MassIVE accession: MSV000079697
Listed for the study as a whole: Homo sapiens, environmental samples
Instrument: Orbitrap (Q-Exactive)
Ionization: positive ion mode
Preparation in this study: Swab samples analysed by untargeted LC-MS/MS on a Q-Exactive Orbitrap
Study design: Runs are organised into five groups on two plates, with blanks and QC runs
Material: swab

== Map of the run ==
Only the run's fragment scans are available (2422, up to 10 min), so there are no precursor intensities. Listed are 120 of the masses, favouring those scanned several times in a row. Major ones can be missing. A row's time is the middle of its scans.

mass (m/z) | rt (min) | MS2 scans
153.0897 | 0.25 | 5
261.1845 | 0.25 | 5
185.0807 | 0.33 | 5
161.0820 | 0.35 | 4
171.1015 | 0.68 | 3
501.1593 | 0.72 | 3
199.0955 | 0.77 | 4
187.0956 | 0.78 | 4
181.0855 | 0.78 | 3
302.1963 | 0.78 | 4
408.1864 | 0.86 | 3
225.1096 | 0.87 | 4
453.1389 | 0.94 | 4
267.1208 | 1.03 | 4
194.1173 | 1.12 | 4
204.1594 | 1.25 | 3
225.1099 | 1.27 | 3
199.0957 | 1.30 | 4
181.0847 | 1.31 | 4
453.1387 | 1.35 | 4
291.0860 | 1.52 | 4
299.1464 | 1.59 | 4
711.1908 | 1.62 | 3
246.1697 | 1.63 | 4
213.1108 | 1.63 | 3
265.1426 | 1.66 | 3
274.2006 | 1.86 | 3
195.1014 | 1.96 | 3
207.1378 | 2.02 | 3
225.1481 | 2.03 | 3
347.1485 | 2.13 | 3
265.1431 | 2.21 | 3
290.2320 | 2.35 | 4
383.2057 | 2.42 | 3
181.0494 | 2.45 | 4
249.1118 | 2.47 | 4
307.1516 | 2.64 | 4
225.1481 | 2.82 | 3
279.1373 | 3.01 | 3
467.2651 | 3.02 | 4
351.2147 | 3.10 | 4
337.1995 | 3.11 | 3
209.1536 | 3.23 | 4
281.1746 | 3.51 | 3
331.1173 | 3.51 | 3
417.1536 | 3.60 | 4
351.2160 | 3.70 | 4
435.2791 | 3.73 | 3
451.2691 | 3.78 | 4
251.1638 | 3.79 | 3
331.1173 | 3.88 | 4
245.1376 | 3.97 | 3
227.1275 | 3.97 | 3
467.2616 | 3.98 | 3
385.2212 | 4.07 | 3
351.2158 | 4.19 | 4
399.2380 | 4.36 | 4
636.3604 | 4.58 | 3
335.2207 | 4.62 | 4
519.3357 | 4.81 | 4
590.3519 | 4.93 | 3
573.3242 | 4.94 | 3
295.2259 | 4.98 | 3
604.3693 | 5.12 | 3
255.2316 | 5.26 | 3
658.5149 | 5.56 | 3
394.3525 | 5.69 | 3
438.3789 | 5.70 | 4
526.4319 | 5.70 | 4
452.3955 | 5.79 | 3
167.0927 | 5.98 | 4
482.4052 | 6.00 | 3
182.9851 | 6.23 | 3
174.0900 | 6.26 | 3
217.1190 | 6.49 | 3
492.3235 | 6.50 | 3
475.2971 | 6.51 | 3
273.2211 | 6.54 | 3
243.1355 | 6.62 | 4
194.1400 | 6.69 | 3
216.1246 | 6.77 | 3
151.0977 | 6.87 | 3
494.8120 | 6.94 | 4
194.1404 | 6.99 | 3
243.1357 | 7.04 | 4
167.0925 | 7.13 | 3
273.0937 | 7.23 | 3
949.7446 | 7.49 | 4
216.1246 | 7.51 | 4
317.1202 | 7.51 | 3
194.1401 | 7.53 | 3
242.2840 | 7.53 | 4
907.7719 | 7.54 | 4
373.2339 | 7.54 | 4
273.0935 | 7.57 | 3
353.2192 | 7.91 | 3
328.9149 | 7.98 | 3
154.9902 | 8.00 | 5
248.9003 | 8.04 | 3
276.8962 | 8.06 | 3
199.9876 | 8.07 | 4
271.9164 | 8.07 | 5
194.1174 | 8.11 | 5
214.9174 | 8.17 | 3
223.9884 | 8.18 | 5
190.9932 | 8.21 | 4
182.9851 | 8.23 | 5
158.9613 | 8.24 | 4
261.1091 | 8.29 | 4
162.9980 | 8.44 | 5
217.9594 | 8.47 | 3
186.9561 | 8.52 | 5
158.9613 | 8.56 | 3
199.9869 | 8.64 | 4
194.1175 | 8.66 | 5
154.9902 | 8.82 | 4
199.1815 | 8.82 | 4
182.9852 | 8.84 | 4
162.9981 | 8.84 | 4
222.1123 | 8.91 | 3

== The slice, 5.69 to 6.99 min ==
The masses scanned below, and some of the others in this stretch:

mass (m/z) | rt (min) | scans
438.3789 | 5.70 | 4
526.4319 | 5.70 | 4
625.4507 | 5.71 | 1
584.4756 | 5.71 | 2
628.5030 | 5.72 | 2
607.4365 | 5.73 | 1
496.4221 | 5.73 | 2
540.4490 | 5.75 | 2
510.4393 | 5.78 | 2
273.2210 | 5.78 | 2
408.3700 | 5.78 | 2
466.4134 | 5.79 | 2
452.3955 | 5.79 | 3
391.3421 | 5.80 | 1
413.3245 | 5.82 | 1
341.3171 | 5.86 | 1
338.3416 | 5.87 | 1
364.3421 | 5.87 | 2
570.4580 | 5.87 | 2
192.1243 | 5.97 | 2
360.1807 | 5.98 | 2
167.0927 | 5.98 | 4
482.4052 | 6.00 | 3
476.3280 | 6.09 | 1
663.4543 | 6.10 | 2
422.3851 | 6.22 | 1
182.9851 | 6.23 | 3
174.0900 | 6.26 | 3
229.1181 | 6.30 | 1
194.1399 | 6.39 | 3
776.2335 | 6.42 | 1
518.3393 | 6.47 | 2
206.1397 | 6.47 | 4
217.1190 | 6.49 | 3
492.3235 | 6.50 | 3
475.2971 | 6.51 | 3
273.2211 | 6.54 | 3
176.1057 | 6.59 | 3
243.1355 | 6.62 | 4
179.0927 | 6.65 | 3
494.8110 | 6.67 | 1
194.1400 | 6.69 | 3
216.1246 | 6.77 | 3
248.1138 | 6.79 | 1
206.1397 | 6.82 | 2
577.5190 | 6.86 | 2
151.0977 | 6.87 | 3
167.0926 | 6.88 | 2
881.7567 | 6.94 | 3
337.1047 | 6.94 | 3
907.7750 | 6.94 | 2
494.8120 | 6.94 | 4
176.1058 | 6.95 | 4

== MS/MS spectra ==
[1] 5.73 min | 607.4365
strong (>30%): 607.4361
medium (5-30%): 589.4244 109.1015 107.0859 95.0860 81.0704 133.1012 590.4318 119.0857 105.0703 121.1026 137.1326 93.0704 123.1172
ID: Precursor ion composition C39H59O5+; no structure assigned.
Peak formulas, by exact mass:
  m/z 81.0704 C6H9+
  m/z 93.0704 C7H9+
  m/z 95.0860 C7H11+
  m/z 105.0703 C8H9+
  m/z 107.0859 C8H11+
  m/z 109.1015 C8H13+
  m/z 119.0857 C9H11+
  m/z 123.1172 C9H15+
  m/z 137.1326 C10H17+
  m/z 589.4244 C39H57O4+
  m/z 590.4318 C39H58O4+•
  m/z 607.4361 precursor

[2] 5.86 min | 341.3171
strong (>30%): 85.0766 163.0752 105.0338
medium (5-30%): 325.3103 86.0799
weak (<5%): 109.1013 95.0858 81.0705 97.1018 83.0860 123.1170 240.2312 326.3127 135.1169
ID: Ion C20H41N2O2+, likely [M+H]+ of C20H40N2O2; structure open.
Peak formulas, by exact mass:
  m/z 81.0705 C6H9+
  m/z 85.0766 C4H9N2+
  m/z 95.0858 C7H11+
  m/z 105.0338 C7H5O+
  m/z 109.1013 C8H13+
Ranked candidates for C20H40N2O2 [M+H]+:
  CCCCCCCCCCCCCCCC(=O)NCCCC(N)=O (in silico), p=0.16
  not listed, p=0.84

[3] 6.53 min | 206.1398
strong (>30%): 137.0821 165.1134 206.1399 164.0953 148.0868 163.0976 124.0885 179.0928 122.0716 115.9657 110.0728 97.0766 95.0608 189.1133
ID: Tentative composition C10H16N5+.

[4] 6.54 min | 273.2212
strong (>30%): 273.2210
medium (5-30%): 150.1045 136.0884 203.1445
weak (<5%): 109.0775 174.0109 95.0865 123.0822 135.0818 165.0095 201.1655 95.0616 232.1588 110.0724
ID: Tentative composition C19H29O+. This scan alone may not settle the call.

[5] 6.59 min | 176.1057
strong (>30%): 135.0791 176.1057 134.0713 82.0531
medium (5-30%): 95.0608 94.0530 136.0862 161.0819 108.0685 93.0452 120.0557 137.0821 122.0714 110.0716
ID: Low-mass fragments fit 137.0821 C6H9N4+, 134.0713 C7H8N3+, 122.0714 C6H8N3+, 120.0557 C6H6N3+, 110.0716 C5H8N3+. No formula scored well. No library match.

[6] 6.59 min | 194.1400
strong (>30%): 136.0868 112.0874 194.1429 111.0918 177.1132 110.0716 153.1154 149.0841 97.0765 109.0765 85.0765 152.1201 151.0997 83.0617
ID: Precursor loses NH3 to 177.1132. Formula candidates: C9H16N5+ 0.86. The first would be C9H15N5 as [M+H]+. Assuming C9H16N5+: fragments: 136.0868 C7H10N3+, 112.0874 C5H10N3+, 111.0918 C6H11N2+, 110.0716 C5H8N3+, 109.0765 C6H9N2+, 97.0765 C5H9N2+, 85.0765 C4H9N2+. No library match.

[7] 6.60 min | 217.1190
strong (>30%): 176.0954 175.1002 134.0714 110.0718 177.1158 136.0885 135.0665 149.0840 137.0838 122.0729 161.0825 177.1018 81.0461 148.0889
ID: Low-mass fragments fit 161.0825 C8H9N4+, 134.0714 C7H8N3+, 110.0718 C5H8N3+. Possible markers: 110.0718 (histidine immonium). No formula scored well. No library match.

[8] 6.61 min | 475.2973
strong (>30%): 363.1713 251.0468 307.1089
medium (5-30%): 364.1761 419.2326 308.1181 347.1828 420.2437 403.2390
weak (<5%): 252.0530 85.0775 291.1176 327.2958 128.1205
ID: Ion C28H44O4P+, likely [M+H]+ of C28H43O4P; structure open. Likely class: Organic phosphoric acids and derivatives.
Peak formulas, by exact mass:
  m/z 251.0468 C12H12O4P+
  m/z 307.1089 C16H20O4P+
  m/z 308.1181 C16H21O4P+•
  m/z 403.2390 C24H36O3P+

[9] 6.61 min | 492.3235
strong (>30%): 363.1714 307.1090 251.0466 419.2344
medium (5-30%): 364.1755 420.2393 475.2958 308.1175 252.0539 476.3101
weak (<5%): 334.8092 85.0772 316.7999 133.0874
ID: Elutes with scan 8, and together they fit one molecule, C28H43O4P, as [M+H]+ there and [M+NH4]+ here. Tentatively bis(2,4-ditert-butylphenyl) hydrogen phosphate, CC(C)(C)c1ccc(OP(=O)(O)Oc2ccc(C(C)(C)C)cc2C(C)(C)C)c(C(C)(C)C)c1 (C28H43O4P, [M+NH4]+). Likely class: Organic phosphoric acids and derivatives.
Peak formulas, by exact mass:
  m/z 251.0466 C12H12O4P+
  m/z 307.1090 C16H20O4P+
  m/z 308.1175 C16H21O4P+•
  m/z 363.1714 C20H28O4P+
  m/z 419.2344 C24H36O4P+
Ranked candidates for C28H43O4P [M+NH4]+:
  bis(2,4-ditert-butylphenyl) hydrogen phosphate, CC(C)(C)c1ccc(OP(=O)(O)Oc2ccc(C(C)(C)C)cc2C(C)(C)C)c(C(C)(C)C)c1, p=0.63
  bis(2,6-ditert-butylphenyl) hydrogen phosphate, CC(C)(C)c1cccc(C(C)(C)C)c1OP(=O)(O)Oc1c(C(C)(C)C)cccc1C(C)(C)C, p=0.04
  bis(3,5-ditert-butylphenyl) hydrogen phosphate, CC(C)(C)c1cc(OP(=O)(O)Oc2cc(C(C)(C)C)cc(C(C)(C)C)c2)cc(C(C)(C)C)c1, p=0.03
  not listed, p=0.30

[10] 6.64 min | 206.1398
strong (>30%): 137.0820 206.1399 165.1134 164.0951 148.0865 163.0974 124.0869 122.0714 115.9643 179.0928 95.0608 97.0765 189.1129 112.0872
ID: Tentative composition C10H16N5+.
Peak formulas, by exact mass:
  m/z 95.0608 C5H7N2+
  m/z 97.0765 C5H9N2+
  m/z 112.0872 C5H10N3+
  m/z 122.0714 C6H8N3+
  m/z 124.0869 C6H10N3+
  m/z 137.0820 C6H9N4+
  m/z 148.0865 C8H10N3+
  m/z 163.0974 C8H11N4+
  m/z 165.1134 C8H13N4+
  m/z 189.1129 C10H13N4+
  m/z 206.1399 precursor

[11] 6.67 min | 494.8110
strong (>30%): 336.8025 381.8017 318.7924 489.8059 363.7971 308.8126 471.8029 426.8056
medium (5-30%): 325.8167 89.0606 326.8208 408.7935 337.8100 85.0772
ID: Likely inorganic or metal-containing ion.

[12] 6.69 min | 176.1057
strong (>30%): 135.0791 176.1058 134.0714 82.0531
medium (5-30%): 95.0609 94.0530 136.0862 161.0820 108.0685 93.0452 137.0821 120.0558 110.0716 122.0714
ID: Low-mass fragments fit 137.0821 C6H9N4+, 134.0714 C7H8N3+, 122.0714 C6H8N3+, 120.0558 C6H6N3+, 110.0716 C5H8N3+. No formula scored well. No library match.

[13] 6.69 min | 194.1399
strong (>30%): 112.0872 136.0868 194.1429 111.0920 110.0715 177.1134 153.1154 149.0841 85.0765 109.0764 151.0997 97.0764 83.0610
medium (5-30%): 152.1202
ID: Precursor loses NH3 to 177.1134. Formula candidates: C9H16N5+ 0.85. The first would be C9H15N5 as [M+H]+. Assuming C9H16N5+: assigned ions: 136.0868 C7H10N3+, 112.0872 C5H10N3+, 111.0920 C6H11N2+, 110.0715 C5H8N3+, 109.0764 C6H9N2+, 97.0764 C5H9N2+, 85.0765 C4H9N2+, 83.0610 C4H7N2+. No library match.

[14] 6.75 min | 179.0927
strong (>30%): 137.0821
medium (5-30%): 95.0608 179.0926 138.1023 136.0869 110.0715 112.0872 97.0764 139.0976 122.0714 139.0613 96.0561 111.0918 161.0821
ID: Ion C8H11N4O+, likely [M+H]+ of C8H10N4O; structure open.
Peak formulas, by exact mass:
  m/z 95.0608 C5H7N2+
  m/z 96.0561 C4H6N3+
  m/z 97.0764 C5H9N2+
  m/z 110.0715 C5H8N3+
  m/z 111.0918 C6H11N2+
  m/z 112.0872 C5H10N3+
  m/z 122.0714 C6H8N3+
  m/z 136.0869 C7H10N3+
  m/z 137.0821 C6H9N4+
  m/z 139.0613 C5H7N4O+
  m/z 161.0821 C8H9N4+
  m/z 179.0926 precursor

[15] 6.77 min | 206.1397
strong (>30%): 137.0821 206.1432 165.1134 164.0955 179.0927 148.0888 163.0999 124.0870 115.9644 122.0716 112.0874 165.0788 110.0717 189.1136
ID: Precursor loses NH3 to 189.1136. Low-mass fragments fit 165.1134 C8H13N4+, 137.0821 C6H9N4+, 124.0870 C6H10N3+, 122.0716 C6H8N3+, 112.0874 C5H10N3+, 110.0717 C5H8N3+. Possible markers: 110.0717 (histidine immonium). No formula scored well. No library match.

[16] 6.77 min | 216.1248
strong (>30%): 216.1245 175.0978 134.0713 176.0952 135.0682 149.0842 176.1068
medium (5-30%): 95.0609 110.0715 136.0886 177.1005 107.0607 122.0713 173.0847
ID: Tentative composition C11H14N5+. This spectrum alone may not be enough to confirm it.

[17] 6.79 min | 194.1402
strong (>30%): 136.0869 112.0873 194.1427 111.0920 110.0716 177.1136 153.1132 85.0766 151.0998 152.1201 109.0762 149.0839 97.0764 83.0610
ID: Precursor loses NH3 to 177.1136, C2H7N to 149.0839. Formula candidates: C9H16N5+ 0.80. The first would be C9H15N5 as [M+H]+. Assuming C9H16N5+: assigned product ions: 153.1132 C7H13N4+, 136.0869 C7H10N3+, 112.0873 C5H10N3+, 111.0920 C6H11N2+, 110.0716 C5H8N3+, 109.0762 C6H9N2+, 97.0764 C5H9N2+, 85.0766 C4H9N2+, 83.0610 C4H7N2+. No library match.

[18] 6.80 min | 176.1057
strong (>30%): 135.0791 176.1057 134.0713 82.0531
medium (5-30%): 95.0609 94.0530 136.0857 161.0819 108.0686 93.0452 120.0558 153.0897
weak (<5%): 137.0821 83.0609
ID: Low-mass fragments fit 134.0713 C7H8N3+, 120.0558 C6H6N3+. No formula scored well. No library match.

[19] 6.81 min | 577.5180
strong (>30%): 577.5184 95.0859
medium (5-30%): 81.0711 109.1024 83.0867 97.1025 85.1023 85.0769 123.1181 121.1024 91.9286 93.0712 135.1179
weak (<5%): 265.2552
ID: Composition C37H69O4+; not identified further. This scan alone may not settle the call.

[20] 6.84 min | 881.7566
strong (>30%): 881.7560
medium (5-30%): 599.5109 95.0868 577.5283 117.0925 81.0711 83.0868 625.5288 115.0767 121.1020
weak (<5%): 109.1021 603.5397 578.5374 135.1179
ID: Composition C55H102NaO6+; not identified further. This scan alone may not settle the call.

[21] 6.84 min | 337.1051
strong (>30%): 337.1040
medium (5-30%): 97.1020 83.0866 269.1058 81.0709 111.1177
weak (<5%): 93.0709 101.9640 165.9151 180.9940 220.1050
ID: Tentative composition C18H18NaO5+. This scan alone may not settle the call.
Peak formulas, by exact mass:
  m/z 81.0709 C6H9+
  m/z 83.0866 C6H11+
  m/z 93.0709 C7H9+
  m/z 97.1020 C7H13+
  m/z 337.1040 precursor

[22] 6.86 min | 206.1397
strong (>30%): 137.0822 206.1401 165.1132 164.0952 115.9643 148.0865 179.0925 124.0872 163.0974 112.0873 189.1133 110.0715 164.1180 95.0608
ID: Tentative composition C10H16N5+.
Peak formulas, by exact mass:
  m/z 95.0608 C5H7N2+
  m/z 110.0715 C5H8N3+
  m/z 112.0873 C5H10N3+
  m/z 124.0872 C6H10N3+
  m/z 137.0822 C6H9N4+
  m/z 148.0865 C8H10N3+
  m/z 163.0974 C8H11N4+
  m/z 164.1180 C9H14N3+
  m/z 165.1132 C8H13N4+
  m/z 189.1133 C10H13N4+
  m/z 206.1401 precursor

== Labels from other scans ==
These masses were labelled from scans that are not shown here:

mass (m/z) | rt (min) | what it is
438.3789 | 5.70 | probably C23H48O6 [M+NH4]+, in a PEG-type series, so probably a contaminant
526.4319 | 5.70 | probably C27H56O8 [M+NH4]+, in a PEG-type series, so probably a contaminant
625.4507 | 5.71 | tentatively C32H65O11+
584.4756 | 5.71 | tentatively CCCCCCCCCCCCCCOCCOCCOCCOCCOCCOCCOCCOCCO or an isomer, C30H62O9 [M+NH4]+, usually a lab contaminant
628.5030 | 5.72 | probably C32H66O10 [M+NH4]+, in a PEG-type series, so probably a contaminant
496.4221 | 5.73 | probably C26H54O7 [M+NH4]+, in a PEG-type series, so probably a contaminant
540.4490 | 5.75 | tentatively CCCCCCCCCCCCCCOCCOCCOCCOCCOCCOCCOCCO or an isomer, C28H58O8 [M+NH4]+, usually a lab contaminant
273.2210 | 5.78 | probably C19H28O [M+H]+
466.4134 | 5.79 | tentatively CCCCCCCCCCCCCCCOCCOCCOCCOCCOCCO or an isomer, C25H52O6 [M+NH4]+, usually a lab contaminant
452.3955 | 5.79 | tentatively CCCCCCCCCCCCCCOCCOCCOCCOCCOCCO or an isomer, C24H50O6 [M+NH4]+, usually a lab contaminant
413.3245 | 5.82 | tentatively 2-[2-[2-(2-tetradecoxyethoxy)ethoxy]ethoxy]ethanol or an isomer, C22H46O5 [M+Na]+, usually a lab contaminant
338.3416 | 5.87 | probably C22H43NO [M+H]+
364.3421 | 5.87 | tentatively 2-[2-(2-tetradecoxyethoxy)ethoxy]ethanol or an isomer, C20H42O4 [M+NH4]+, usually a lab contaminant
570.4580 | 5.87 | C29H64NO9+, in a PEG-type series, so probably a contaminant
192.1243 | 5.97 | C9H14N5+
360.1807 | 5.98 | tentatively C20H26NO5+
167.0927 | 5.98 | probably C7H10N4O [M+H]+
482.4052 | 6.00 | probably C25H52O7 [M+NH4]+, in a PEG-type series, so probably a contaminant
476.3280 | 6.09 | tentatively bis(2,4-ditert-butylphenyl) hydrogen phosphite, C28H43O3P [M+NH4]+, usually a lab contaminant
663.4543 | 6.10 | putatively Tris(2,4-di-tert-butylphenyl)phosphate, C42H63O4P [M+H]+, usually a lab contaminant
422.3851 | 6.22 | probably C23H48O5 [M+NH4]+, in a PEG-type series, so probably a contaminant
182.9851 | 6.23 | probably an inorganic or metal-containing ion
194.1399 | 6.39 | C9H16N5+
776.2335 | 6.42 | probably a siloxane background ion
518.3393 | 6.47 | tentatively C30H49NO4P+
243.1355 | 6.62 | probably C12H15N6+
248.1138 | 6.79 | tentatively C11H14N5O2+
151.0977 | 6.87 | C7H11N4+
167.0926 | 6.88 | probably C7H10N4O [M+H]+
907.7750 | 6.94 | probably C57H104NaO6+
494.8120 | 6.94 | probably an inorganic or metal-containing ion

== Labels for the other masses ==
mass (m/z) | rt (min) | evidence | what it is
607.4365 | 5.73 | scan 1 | C39H59O5+
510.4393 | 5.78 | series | likely an ethoxylated polymer, in a series with steps of C2H4O
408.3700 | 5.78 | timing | probably [M+NH4]+ of the molecule that gives 413.3245 (C22H46O5), usually a lab contaminant
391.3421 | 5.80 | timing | probably [M+H]+ of the molecule that gives 413.3245 (C22H46O5), usually a lab contaminant
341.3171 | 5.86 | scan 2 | probably C20H40N2O2 [M+H]+
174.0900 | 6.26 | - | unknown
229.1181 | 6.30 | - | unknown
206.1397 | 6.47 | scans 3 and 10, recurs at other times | tentatively C10H16N5+ (perhaps background, or a peak's tail)
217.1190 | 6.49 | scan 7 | unknown
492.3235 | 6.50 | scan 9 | tentatively bis(2,4-ditert-butylphenyl) hydrogen phosphate, C28H43O4P [M+NH4]+, usually a lab contaminant
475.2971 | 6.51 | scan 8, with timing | probably [M+H]+ of the molecule that gives 492.3235 (C28H43O4P), usually a lab contaminant
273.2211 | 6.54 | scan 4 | tentatively C19H29O+
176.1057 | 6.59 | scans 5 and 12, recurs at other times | unknown (perhaps background, or a peak's tail)
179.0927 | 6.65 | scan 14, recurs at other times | probably C8H10N4O [M+H]+ (perhaps background, or a peak's tail)
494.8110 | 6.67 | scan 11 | probably an inorganic or metal-containing ion
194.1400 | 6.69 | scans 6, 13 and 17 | unknown
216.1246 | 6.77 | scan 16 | tentatively C11H14N5+
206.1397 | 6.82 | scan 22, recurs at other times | tentatively C10H16N5+ (perhaps background, or a peak's tail)
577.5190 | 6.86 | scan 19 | probably C37H69O4+
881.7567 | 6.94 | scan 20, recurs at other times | probably C55H102NaO6+ (perhaps background, or a peak's tail)
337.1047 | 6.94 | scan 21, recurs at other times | tentatively C18H18NaO5+ (perhaps background, or a peak's tail)
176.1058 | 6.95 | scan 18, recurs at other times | unknown (perhaps background, or a peak's tail)

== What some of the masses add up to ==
- At 5.82 min, 3 masses probably come from one molecule, tentatively 2-[2-[2-(2-tetradecoxyethoxy)ethoxy]ethoxy]ethanol or an isomer (C22H46O5), usually a lab contaminant: 413.3245 [M+Na]+, 391.3421 [M+H]+ and 408.3700 [M+NH4]+.
- At 6.50 min, 2 masses probably come from one molecule, tentatively bis(2,4-ditert-butylphenyl) hydrogen phosphate (C28H43O4P), usually a lab contaminant: 492.3235 [M+NH4]+ and 475.2971 [M+H]+.